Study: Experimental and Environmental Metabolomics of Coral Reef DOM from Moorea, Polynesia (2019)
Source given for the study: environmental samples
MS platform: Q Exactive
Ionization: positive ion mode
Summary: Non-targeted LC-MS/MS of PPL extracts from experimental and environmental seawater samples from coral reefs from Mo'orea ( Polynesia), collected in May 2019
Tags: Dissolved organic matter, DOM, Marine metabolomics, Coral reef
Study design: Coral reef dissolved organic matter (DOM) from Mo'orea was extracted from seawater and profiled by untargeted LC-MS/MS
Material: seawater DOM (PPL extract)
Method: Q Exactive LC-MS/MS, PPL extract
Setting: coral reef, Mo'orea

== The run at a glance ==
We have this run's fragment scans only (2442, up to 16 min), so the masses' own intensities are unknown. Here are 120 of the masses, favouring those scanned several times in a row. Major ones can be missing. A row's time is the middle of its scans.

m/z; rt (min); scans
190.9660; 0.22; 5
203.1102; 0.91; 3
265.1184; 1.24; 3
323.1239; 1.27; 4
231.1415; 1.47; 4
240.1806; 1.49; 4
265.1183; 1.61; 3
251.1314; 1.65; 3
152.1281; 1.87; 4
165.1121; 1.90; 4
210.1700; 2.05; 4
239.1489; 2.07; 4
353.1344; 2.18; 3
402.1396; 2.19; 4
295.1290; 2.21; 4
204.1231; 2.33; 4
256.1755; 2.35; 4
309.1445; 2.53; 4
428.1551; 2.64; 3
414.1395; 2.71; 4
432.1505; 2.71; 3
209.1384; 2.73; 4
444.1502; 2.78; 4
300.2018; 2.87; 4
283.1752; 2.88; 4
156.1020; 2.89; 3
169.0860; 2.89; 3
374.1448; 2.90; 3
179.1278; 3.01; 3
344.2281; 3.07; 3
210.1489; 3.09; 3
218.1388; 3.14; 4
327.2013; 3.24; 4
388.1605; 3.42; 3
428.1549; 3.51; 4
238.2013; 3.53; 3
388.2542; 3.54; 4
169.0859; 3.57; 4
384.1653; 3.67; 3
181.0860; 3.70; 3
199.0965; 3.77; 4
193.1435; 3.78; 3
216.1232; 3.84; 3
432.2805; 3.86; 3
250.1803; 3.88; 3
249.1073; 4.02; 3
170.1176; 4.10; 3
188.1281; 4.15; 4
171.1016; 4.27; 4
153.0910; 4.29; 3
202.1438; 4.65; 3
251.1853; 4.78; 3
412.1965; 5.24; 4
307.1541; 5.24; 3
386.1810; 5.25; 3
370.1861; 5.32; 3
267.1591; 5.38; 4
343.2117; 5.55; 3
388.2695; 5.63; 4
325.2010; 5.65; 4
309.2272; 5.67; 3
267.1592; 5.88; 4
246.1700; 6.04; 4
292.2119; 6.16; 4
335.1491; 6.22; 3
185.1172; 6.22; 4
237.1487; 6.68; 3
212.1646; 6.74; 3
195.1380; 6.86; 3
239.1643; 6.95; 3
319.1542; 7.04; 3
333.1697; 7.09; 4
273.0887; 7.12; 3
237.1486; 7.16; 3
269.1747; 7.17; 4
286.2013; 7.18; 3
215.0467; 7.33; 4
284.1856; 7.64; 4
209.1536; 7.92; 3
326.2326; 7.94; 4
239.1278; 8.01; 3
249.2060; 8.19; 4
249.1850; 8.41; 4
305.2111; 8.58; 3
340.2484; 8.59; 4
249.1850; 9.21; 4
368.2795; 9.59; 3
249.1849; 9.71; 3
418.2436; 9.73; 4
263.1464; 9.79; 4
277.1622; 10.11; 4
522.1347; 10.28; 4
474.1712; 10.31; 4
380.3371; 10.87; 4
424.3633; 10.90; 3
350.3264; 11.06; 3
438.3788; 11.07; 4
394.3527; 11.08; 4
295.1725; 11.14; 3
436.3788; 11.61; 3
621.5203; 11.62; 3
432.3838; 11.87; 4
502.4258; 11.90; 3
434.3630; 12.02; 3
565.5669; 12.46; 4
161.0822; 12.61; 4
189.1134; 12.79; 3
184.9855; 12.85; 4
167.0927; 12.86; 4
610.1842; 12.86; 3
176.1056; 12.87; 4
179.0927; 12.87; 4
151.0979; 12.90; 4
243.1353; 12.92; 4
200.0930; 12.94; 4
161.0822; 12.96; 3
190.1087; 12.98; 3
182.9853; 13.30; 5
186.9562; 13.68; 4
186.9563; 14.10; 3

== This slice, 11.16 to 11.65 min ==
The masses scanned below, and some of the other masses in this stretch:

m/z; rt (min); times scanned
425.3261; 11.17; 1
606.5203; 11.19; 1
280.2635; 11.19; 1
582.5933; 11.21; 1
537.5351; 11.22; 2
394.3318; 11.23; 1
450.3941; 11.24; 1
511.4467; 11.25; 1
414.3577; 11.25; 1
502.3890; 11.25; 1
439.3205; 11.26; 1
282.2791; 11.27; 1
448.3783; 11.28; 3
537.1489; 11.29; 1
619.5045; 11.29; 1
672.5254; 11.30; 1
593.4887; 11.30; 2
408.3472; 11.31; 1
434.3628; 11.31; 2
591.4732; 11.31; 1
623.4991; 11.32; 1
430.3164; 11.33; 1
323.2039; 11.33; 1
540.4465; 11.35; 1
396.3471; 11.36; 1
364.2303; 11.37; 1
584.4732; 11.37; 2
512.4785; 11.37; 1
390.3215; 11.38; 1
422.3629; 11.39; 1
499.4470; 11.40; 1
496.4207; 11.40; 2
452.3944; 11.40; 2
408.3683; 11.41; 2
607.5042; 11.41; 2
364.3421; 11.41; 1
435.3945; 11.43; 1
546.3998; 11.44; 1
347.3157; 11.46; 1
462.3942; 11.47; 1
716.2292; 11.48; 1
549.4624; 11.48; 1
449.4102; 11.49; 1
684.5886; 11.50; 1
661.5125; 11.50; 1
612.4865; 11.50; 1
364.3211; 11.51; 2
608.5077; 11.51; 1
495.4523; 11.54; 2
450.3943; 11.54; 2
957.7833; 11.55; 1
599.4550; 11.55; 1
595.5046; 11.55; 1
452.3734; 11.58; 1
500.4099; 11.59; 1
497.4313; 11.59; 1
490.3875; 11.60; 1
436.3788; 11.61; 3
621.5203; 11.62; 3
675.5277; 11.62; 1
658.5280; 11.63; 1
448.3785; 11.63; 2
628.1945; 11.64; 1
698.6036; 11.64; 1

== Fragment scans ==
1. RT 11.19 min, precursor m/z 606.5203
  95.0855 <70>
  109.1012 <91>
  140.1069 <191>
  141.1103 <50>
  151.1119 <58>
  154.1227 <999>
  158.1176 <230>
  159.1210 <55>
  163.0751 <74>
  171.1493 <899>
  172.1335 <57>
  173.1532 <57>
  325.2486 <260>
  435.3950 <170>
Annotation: Ranked ion formulas (unconfirmed): C36H68N3O4+, score 0.21. Low-mass fragments fit 173.1532 C10H21O2+, 172.1335 C9H18NO2+, 171.1493 C9H19N2O+, 158.1176 C8H16NO2+, 154.1227 C9H16NO+, 151.1119 C10H15O+, 140.1069 C8H14NO+, 109.1012 C8H13+, 95.0855 C7H11+.

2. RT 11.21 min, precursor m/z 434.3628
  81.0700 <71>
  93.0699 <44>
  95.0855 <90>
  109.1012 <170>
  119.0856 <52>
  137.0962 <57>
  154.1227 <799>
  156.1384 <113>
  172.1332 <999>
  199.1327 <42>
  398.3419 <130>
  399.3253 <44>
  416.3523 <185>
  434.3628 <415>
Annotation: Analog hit: FA 18:2 amide of gamma-aminobutyric acid | [M+H]+ | delta +68.0626 | +C5H8. Ion C27H48NO3+, neutral C27H47NO3. The scaffold is a hypothesis.
Fragment ions:
  81.0700: C6H9+
  93.0699: C7H9+
  95.0855: C7H11+
  109.1012: C8H13+
  119.0856: C9H11+
  154.1227: C9H16NO+
  172.1332: C9H18NO2+
  434.3628: precursor

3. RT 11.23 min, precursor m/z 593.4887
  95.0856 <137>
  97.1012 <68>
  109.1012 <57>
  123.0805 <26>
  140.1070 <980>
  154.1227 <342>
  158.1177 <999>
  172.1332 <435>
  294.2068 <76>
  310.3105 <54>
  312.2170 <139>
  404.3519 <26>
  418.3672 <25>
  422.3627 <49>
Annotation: Ranked ion formulas (unconfirmed): C35H65N2O5+, score 0.78. Assuming C35H65N2O5+: fragments: 422.3627 C26H48NO3+, 312.2170 C17H30NO4+, 310.3105 C20H40NO+, 294.2068 C17H28NO3+, 172.1332 C9H18NO2+, 158.1177 C8H16NO2+, 154.1227 C9H16NO+, 140.1070 C8H14NO+, 109.1012 C8H13+, 97.1012 C7H13+, 95.0856 C7H11+.

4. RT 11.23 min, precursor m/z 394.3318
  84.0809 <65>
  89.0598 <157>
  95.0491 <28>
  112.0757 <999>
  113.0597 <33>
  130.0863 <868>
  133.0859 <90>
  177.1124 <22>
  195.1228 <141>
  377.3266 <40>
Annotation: Ion C24H44NO3+, likely [M+H]+ of C24H43NO3; structure open.
Fragment ions:
  84.0809: C5H10N+
  112.0757: C6H10NO+
  130.0863: C6H12NO2+

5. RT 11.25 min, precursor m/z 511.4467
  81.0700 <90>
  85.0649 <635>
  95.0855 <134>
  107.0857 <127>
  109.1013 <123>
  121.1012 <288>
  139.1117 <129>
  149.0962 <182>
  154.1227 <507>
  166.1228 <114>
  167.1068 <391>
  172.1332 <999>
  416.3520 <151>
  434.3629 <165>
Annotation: The ion is C30H59N2O4+.
Fragment ions:
  81.0700: C6H9+
  85.0649: C5H9O+
  95.0855: C7H11+
  107.0857: C8H11+
  109.1013: C8H13+
  121.1012: C9H13+
  139.1117: C9H15O+
  149.0962: C10H13O+
  154.1227: C9H16NO+
  166.1228: C10H16NO+
  167.1068: C10H15O2+
  172.1332: C9H18NO2+
  416.3520: C27H46NO2+
  434.3629: C27H48NO3+

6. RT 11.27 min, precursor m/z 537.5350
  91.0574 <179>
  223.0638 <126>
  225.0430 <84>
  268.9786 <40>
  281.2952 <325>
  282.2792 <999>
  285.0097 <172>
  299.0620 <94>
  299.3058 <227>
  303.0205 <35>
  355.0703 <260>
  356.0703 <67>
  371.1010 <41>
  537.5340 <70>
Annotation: [M+H]+ of C34H68N2O2; a weak lead is N-[2-(hexadecanoylamino)ethyl]hexadecanamide, CCCCCCCCCCCCCCCC(=O)NCCNC(=O)CCCCCCCCCCCCCCC or something close to it. Likely class: Fatty Acyls.
Fragment ions:
  281.2952: C18H37N2+
  282.2792: C18H36NO+
  299.3058: C18H39N2O+
  537.5340: precursor

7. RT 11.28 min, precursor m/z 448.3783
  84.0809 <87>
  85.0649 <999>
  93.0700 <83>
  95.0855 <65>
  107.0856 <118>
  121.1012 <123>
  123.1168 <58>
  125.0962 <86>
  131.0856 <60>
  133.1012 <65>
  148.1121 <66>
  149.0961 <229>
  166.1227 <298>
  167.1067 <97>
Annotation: The ion is C28H50NO3+.
Fragment ions:
  84.0809: C5H10N+
  85.0649: C5H9O+
  93.0700: C7H9+
  95.0855: C7H11+
  107.0856: C8H11+
  121.1012: C9H13+
  123.1168: C9H15+
  125.0962: C8H13O+
  131.0856: C10H11+
  133.1012: C10H13+
  148.1121: C10H14N+
  149.0961: C10H13O+
  166.1227: C10H16NO+
  167.1067: C10H15O2+

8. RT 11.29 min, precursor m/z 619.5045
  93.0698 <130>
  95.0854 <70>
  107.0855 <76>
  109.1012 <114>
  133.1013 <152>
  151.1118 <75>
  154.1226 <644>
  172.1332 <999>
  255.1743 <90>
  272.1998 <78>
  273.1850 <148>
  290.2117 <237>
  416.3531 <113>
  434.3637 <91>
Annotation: Best ion formula, uncertain: C37H67N2O5+.
Fragment ions:
  93.0698: C7H9+
  95.0854: C7H11+
  107.0855: C8H11+
  109.1012: C8H13+
  133.1013: C10H13+
  151.1118: C10H15O+
  154.1226: C9H16NO+
  172.1332: C9H18NO2+
  255.1743: C18H23O+
  273.1850: C18H25O2+
  290.2117: C18H28NO2+
  416.3531: C27H46NO2+
  434.3637: C27H48NO3+

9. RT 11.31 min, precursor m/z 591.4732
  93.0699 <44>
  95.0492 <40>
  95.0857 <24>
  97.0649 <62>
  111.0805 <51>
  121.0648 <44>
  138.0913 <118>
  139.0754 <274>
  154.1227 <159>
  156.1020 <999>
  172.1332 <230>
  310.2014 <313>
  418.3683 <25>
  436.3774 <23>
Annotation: Ranked ion formulas (unconfirmed): C35H63N2O5+, score 0.79. Assuming C35H63N2O5+: fragments: 310.2014 C17H28NO4+, 172.1332 C9H18NO2+, 156.1020 C8H14NO2+, 154.1227 C9H16NO+, 139.0754 C8H11O2+, 138.0913 C8H12NO+, 121.0648 C8H9O+, 111.0805 C7H11O+, 97.0649 C6H9O+, 93.0699 C7H9+.

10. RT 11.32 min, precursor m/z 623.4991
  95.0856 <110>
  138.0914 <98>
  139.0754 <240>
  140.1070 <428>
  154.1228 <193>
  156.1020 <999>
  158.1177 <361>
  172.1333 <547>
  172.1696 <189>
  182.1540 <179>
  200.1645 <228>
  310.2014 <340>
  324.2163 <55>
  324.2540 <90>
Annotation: Best ion formula, uncertain: C36H67N2O6+.
Fragment ions:
  95.0856: C7H11+
  138.0914: C8H12NO+
  139.0754: C8H11O2+
  140.1070: C8H14NO+
  154.1228: C9H16NO+
  156.1020: C8H14NO2+
  158.1177: C8H16NO2+
  172.1333: C9H18NO2+
  172.1696: C10H22NO+
  182.1540: C11H20NO+
  200.1645: C11H22NO2+
  310.2014: C17H28NO4+
  324.2163: C18H30NO4+
  324.2540: C19H34NO3+

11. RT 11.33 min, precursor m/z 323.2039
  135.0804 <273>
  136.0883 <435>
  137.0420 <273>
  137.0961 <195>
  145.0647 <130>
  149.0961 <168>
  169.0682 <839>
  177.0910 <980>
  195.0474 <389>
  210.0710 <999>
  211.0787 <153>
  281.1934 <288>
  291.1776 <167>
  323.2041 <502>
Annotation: Best ion formula, uncertain: C19H31O2S+.
Fragment ions:
  135.0804: C9H11O+
  136.0883: C9H12O+•
  137.0420: C8H9S+
  137.0961: C9H13O+
  145.0647: C10H9O+
  149.0961: C10H13O+
  169.0682: C9H13OS+
  177.0910: C11H13O2+
  195.0474: C10H11O2S+
  210.0710: C11H14O2S+•
  211.0787: C11H15O2S+
  281.1934: C17H29OS+ (C2H2O lost)
  291.1776: C18H27OS+ (CH4O lost)
  323.2041: precursor

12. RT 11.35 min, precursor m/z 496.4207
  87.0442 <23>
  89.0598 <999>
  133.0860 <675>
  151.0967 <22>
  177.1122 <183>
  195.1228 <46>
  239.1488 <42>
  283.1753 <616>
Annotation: Ion C26H58NO7+, likely [M+NH4]+ of C26H54O7; structure open. Likely class: Organooxygen compounds.
Fragment ions:
  195.1228: C8H19O5+
  239.1488: C10H23O6+
  283.1753: C12H27O7+

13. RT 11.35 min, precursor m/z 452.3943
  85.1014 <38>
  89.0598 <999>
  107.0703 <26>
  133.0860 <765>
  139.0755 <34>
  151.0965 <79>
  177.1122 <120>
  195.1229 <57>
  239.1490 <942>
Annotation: Likely CCCCCCCCCCCCCCOCCOCCOCCOCCOCCO or a close isomer (C24H50O6, [M+NH4]+). Likely class: Organooxygen compounds.
Fragment ions:
  151.0965: C6H15O4+
  195.1229: C8H19O5+
  239.1490: C10H23O6+

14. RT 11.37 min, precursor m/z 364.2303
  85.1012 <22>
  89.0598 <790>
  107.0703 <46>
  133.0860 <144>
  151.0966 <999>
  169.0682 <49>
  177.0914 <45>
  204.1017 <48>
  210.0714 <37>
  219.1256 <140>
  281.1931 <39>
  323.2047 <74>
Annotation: Best ion formula, uncertain: C21H34NO2S+. Another ion of the same compound would help confirm this. Much of the strong signal is not assigned to this ion.

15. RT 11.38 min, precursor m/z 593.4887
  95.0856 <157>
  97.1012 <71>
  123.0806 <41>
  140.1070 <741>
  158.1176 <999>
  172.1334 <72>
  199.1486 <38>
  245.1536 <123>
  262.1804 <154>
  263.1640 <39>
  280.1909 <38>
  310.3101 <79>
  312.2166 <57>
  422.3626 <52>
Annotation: Ranked ion formulas (unconfirmed): C35H65N2O5+, score 0.78. Assuming C35H65N2O5+: assigned ions: 422.3626 C26H48NO3+, 312.2166 C17H30NO4+, 310.3101 C20H40NO+, 262.1804 C16H24NO2+, 245.1536 C16H21O2+, 172.1334 C9H18NO2+, 158.1176 C8H16NO2+, 140.1070 C8H14NO+, 123.0806 C8H11O+, 97.1012 C7H13+, 95.0856 C7H11+.

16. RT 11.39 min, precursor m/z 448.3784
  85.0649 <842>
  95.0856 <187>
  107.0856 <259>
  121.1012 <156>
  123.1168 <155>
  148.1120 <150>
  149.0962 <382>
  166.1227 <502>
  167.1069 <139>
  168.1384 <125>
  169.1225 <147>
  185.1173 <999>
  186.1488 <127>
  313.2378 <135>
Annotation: The ion is C28H50NO3+.
Fragment ions:
  85.0649: C5H9O+
  95.0856: C7H11+
  107.0856: C8H11+
  121.1012: C9H13+
  123.1168: C9H15+
  148.1120: C10H14N+
  149.0962: C10H13O+
  166.1227: C10H16NO+
  167.1069: C10H15O2+
  168.1384: C10H18NO+
  169.1225: C10H17O2+
  185.1173: C10H17O3+
  186.1488: C10H20NO2+

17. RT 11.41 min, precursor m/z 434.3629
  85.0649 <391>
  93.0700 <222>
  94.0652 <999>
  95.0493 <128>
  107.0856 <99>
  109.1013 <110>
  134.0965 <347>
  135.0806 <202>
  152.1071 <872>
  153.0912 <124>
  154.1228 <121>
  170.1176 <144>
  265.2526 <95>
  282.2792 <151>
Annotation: The ion is C27H48NO3+.
Fragment ions:
  85.0649: C5H9O+
  93.0700: C7H9+
  94.0652: C6H8N+
  95.0493: C6H7O+
  107.0856: C8H11+
  109.1013: C8H13+
  134.0965: C9H12N+
  135.0806: C9H11O+
  152.1071: C9H14NO+
  153.0912: C9H13O2+
  154.1228: C9H16NO+
  170.1176: C9H16NO2+
  265.2526: C18H33O+
  282.2792: C18H36NO+

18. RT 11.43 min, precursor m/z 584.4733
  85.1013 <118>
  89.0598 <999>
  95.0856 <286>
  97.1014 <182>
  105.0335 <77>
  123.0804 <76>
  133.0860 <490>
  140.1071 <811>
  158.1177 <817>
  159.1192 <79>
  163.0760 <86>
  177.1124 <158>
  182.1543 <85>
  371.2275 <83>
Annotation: The ion is C30H66NO9+. Likely class: Organooxygen compounds.
Fragment ions:
  85.1013: C6H13+
  89.0598: C4H9O2+
  95.0856: C7H11+
  97.1014: C7H13+
  105.0335: C7H5O+
  123.0804: C8H11O+
  133.0860: C6H13O3+
  158.1177: C8H16NO2+
  163.0760: C10H11O2+
  177.1124: C8H17O4+
  182.1543: C11H20NO+
  371.2275: C16H35O9+

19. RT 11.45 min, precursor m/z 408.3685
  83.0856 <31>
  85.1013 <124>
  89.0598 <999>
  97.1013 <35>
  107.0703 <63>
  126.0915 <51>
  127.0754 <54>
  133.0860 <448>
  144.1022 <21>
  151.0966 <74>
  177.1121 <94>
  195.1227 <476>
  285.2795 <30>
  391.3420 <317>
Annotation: [M+NH4]+ of C22H46O5; a weak lead is 2-[2-[2-(2-tetradecoxyethoxy)ethoxy]ethoxy]ethanol, CCCCCCCCCCCCCCOCCOCCOCCOCCO or something close to it. Likely class: Organooxygen compounds.
Fragment ions:
  85.1013: C6H13+
  107.0703: C4H11O3+
  127.0754: C7H11O2+
  151.0966: C6H15O4+
  195.1227: C8H19O5+
  391.3420: C22H47O5+ (NH3 lost)

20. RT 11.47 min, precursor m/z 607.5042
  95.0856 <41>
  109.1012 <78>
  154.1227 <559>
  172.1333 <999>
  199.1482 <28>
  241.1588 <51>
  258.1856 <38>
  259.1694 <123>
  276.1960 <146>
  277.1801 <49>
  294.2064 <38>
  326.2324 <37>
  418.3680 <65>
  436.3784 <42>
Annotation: Best ion formula, uncertain: C36H67N2O5+.
Fragment ions:
  95.0856: C7H11+
  109.1012: C8H13+
  154.1227: C9H16NO+
  172.1333: C9H18NO2+
  241.1588: C17H21O+
  259.1694: C17H23O2+
  276.1960: C17H26NO2+
  277.1801: C17H25O3+
  418.3680: C27H48NO2+
  436.3784: C27H50NO3+

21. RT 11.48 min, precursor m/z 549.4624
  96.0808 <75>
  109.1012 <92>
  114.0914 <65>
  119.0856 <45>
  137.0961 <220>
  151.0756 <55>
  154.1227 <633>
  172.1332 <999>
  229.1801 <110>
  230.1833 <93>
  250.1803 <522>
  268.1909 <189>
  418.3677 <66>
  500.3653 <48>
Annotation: Ranked ion formulas (unconfirmed): C33H61N2O4+, score 0.79. Assuming C33H61N2O4+: fragments: 418.3677 C27H48NO2+, 268.1909 C15H26NO3+, 250.1803 C15H24NO2+, 229.1801 C13H25O3+, 172.1332 C9H18NO2+, 154.1227 C9H16NO+, 151.0756 C9H11O2+, 137.0961 C9H13O+, 119.0856 C9H11+, 114.0914 C6H12NO+, 109.1012 C8H13+, 96.0808 C6H10N+.

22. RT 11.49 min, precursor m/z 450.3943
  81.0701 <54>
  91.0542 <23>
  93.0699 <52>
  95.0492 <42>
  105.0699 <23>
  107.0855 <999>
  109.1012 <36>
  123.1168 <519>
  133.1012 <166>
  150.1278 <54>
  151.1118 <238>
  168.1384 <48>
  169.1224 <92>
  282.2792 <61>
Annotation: Best ion formula, uncertain: C28H52NO3+.
Fragment ions:
  81.0701: C6H9+
  93.0699: C7H9+
  95.0492: C6H7O+
  107.0855: C8H11+
  123.1168: C9H15+
  133.1012: C10H13+
  150.1278: C10H16N+
  151.1118: C10H15O+
  168.1384: C10H18NO+
  169.1224: C10H17O2+
  282.2792: C18H36NO+

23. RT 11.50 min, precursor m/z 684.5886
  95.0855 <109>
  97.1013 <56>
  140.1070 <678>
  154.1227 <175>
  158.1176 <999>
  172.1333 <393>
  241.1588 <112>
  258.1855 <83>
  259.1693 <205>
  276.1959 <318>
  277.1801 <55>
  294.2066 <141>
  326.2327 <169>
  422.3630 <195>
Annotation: Ranked ion formulas (unconfirmed): C39H78N3O6+, score 0.16. Low-mass fragments fit 172.1333 C9H18NO2+, 158.1176 C8H16NO2+, 154.1227 C9H16NO+, 140.1070 C8H14NO+, 97.1013 C7H13+, 95.0855 C7H11+.

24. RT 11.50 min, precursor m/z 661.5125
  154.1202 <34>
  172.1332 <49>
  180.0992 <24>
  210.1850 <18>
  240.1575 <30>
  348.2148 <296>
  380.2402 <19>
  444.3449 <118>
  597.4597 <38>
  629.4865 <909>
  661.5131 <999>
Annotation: Losses from the precursor: CH4O to 629.4865. Low-mass fragments fit 172.1332 C9H18NO2+.

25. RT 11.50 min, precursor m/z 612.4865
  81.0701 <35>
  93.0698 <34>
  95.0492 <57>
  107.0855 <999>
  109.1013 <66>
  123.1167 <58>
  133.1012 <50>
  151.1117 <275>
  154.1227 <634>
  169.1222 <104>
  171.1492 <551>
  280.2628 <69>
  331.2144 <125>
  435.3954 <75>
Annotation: Low-mass fragments fit 171.1492 C9H19N2O+, 169.1222 C10H17O2+, 154.1227 C9H16NO+, 151.1117 C10H15O+, 133.1012 C10H13+, 123.1167 C9H15+, 109.1013 C8H13+, 107.0855 C8H11+, 95.0492 C6H7O+.

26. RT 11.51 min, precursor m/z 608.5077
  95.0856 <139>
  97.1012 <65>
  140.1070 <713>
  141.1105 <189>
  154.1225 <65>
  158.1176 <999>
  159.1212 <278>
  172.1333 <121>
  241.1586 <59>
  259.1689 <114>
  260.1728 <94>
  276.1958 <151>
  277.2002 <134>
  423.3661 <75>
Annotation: Best ion formula, uncertain: C36H67N2O5+. The selected precursor is its M+1 isotope peak.

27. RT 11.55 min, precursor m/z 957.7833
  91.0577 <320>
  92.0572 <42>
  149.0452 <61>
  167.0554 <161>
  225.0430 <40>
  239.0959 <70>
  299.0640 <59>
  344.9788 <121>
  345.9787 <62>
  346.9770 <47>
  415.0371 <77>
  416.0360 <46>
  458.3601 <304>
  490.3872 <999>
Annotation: Best ion formula, uncertain: C52H109O14+. Another ion of the same compound would help confirm this.
Fragment ions:
  149.0452: C5H9O5+
  167.0554: C5H11O6+

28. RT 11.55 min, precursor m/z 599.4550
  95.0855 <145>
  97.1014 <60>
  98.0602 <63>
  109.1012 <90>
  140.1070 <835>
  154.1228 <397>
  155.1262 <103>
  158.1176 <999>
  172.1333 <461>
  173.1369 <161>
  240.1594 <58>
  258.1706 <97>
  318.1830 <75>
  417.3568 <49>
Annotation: Low-mass fragments fit 172.1333 C9H18NO2+, 158.1176 C8H16NO2+, 154.1228 C9H16NO+, 140.1070 C8H14NO+, 109.1012 C8H13+, 98.0602 C5H8NO+, 97.1014 C7H13+, 95.0855 C7H11+.

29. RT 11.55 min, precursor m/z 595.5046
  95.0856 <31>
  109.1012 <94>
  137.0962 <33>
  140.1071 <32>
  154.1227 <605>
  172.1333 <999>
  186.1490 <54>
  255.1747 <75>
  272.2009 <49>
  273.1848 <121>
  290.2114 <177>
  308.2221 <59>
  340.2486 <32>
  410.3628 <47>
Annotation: Best ion formula, uncertain: C35H67N2O5+.
Fragment ions:
  109.1012: C8H13+
  154.1227: C9H16NO+
  172.1333: C9H18NO2+
  186.1490: C10H20NO2+
  255.1747: C18H23O+
  272.2009: C18H26NO+
  273.1848: C18H25O2+
  290.2114: C18H28NO2+
  308.2221: C18H30NO3+
  410.3628: C25H48NO3+
Possible structures for C35H66N2O5 [M+H]+ (probability):
  0.08 CCCCCCCCCCC(CCCCC=CC(=O)OC)N(CCCCCOC1CCCCO1)C(=O)CCCN(C)C
  0.04 C=CC(=O)NC(C)CC(C)(C)OCC(C)C(C)(C)C(C)(C)OCCC(C)(C)C(C)(C)OCC(C)C(C)(C)NC(=O)C=C
  0.88 something else

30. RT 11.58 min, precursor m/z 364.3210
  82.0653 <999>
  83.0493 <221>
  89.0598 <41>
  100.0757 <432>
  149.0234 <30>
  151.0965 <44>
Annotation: The ion is C23H42NO2+.
Fragment ions:
  82.0653: C5H8N+
  83.0493: C5H7O+
  100.0757: C5H10NO+

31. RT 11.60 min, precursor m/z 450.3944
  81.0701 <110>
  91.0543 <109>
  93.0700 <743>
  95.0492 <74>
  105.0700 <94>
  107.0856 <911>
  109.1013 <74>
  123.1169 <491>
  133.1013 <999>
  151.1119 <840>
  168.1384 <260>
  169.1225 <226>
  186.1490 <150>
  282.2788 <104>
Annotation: The ion is C28H52NO3+.
Fragment ions:
  81.0701: C6H9+
  91.0543: C7H7+
  93.0700: C7H9+
  95.0492: C6H7O+
  105.0700: C8H9+
  107.0856: C8H11+
  109.1013: C8H13+
  123.1169: C9H15+
  133.1013: C10H13+
  151.1119: C10H15O+
  168.1384: C10H18NO+
  169.1225: C10H17O2+
  186.1490: C10H20NO2+
  282.2788: C18H36NO+

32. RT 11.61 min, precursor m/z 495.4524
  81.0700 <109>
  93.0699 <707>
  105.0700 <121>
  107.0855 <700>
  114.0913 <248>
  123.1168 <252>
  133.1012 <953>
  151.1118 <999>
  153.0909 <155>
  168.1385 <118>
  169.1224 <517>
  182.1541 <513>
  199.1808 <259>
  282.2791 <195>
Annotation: Best ion formula, uncertain: C30H59N2O3+. Another ion of the same compound would help confirm this.
Fragment ions:
  81.0700: C6H9+
  93.0699: C7H9+
  105.0700: C8H9+
  107.0855: C8H11+
  114.0913: C6H12NO+
  123.1168: C9H15+
  133.1012: C10H13+
  151.1118: C10H15O+
  153.0909: C9H13O2+
  168.1385: C10H18NO+
  169.1224: C10H17O2+
  182.1541: C11H20NO+
  199.1808: C11H23N2O+
  282.2791: C18H36NO+

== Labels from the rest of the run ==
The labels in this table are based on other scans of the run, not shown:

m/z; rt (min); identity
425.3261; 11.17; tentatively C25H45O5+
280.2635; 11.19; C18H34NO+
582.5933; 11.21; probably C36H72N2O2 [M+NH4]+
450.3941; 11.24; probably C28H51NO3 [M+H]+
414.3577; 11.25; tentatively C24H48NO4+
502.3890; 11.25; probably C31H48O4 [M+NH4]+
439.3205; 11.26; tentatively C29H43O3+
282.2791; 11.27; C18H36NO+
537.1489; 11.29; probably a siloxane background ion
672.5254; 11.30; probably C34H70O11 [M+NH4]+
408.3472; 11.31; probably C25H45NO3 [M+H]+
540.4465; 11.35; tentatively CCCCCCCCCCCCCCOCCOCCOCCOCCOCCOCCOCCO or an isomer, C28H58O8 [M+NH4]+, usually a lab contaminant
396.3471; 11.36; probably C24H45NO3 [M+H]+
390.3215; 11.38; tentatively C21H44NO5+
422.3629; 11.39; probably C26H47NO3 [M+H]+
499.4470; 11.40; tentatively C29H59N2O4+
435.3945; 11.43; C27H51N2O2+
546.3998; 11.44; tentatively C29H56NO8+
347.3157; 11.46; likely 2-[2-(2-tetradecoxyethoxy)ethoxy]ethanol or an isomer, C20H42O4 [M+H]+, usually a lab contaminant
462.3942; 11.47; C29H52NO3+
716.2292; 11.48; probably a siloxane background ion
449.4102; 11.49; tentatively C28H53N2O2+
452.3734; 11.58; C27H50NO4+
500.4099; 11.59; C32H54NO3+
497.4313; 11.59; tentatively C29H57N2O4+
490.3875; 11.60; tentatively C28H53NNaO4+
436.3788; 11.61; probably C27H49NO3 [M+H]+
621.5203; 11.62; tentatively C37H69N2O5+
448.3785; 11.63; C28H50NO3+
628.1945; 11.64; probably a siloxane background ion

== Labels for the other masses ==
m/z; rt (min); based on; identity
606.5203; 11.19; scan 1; unassigned
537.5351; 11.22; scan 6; tentatively N-[2-(hexadecanoylamino)ethyl]hexadecanamide or an isomer, C34H68N2O2 [M+H]+, usually a lab contaminant
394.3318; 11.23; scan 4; probably C24H43NO3 [M+H]+
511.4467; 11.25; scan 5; C30H59N2O4+
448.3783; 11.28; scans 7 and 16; C28H50NO3+
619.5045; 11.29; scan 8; tentatively C37H67N2O5+
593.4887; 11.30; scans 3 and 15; unassigned
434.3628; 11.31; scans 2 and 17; probably C27H47NO3 [M+H]+
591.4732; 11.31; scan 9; unassigned
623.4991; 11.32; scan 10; tentatively C36H67N2O6+
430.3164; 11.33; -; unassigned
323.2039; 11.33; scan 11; tentatively C19H31O2S+
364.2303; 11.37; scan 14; tentatively C21H34NO2S+ (the spectrum may be mixed)
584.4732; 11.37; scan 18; C30H66NO9+, in a PEG-type series, so probably a contaminant
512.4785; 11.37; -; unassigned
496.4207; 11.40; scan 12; probably C26H54O7 [M+NH4]+, in a PEG-type series, so probably a contaminant
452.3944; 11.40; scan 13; likely CCCCCCCCCCCCCCOCCOCCOCCOCCOCCO or an isomer, C24H50O6 [M+NH4]+, usually a lab contaminant
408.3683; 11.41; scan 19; tentatively 2-[2-[2-(2-tetradecoxyethoxy)ethoxy]ethoxy]ethanol or an isomer, C22H46O5 [M+NH4]+, usually a lab contaminant
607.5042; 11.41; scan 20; tentatively C36H67N2O5+
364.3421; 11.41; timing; probably [M+NH4]+ of the molecule that gives 347.3157 (likely 2-[2-(2-tetradecoxyethoxy)ethoxy]ethanol or an isomer), usually a lab contaminant
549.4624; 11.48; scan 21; unassigned
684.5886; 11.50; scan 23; unassigned
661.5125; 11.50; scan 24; unassigned
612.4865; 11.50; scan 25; unassigned
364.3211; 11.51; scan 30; C23H42NO2+
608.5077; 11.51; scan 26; perhaps an isotope peak of C36H67N2O5+
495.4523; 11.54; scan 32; tentatively C30H59N2O3+
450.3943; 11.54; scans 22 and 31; tentatively C28H52NO3+
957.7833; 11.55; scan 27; tentatively C52H109O14+
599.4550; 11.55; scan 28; unassigned
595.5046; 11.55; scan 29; tentatively C35H67N2O5+
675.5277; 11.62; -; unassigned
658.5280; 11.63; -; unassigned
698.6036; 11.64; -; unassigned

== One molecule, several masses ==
- At 11.46 min, 2 masses probably come from one molecule, likely 2-[2-(2-tetradecoxyethoxy)ethoxy]ethanol or an isomer (C20H42O4), usually a lab contaminant: 347.3157 [M+H]+ and 364.3421 [M+NH4]+.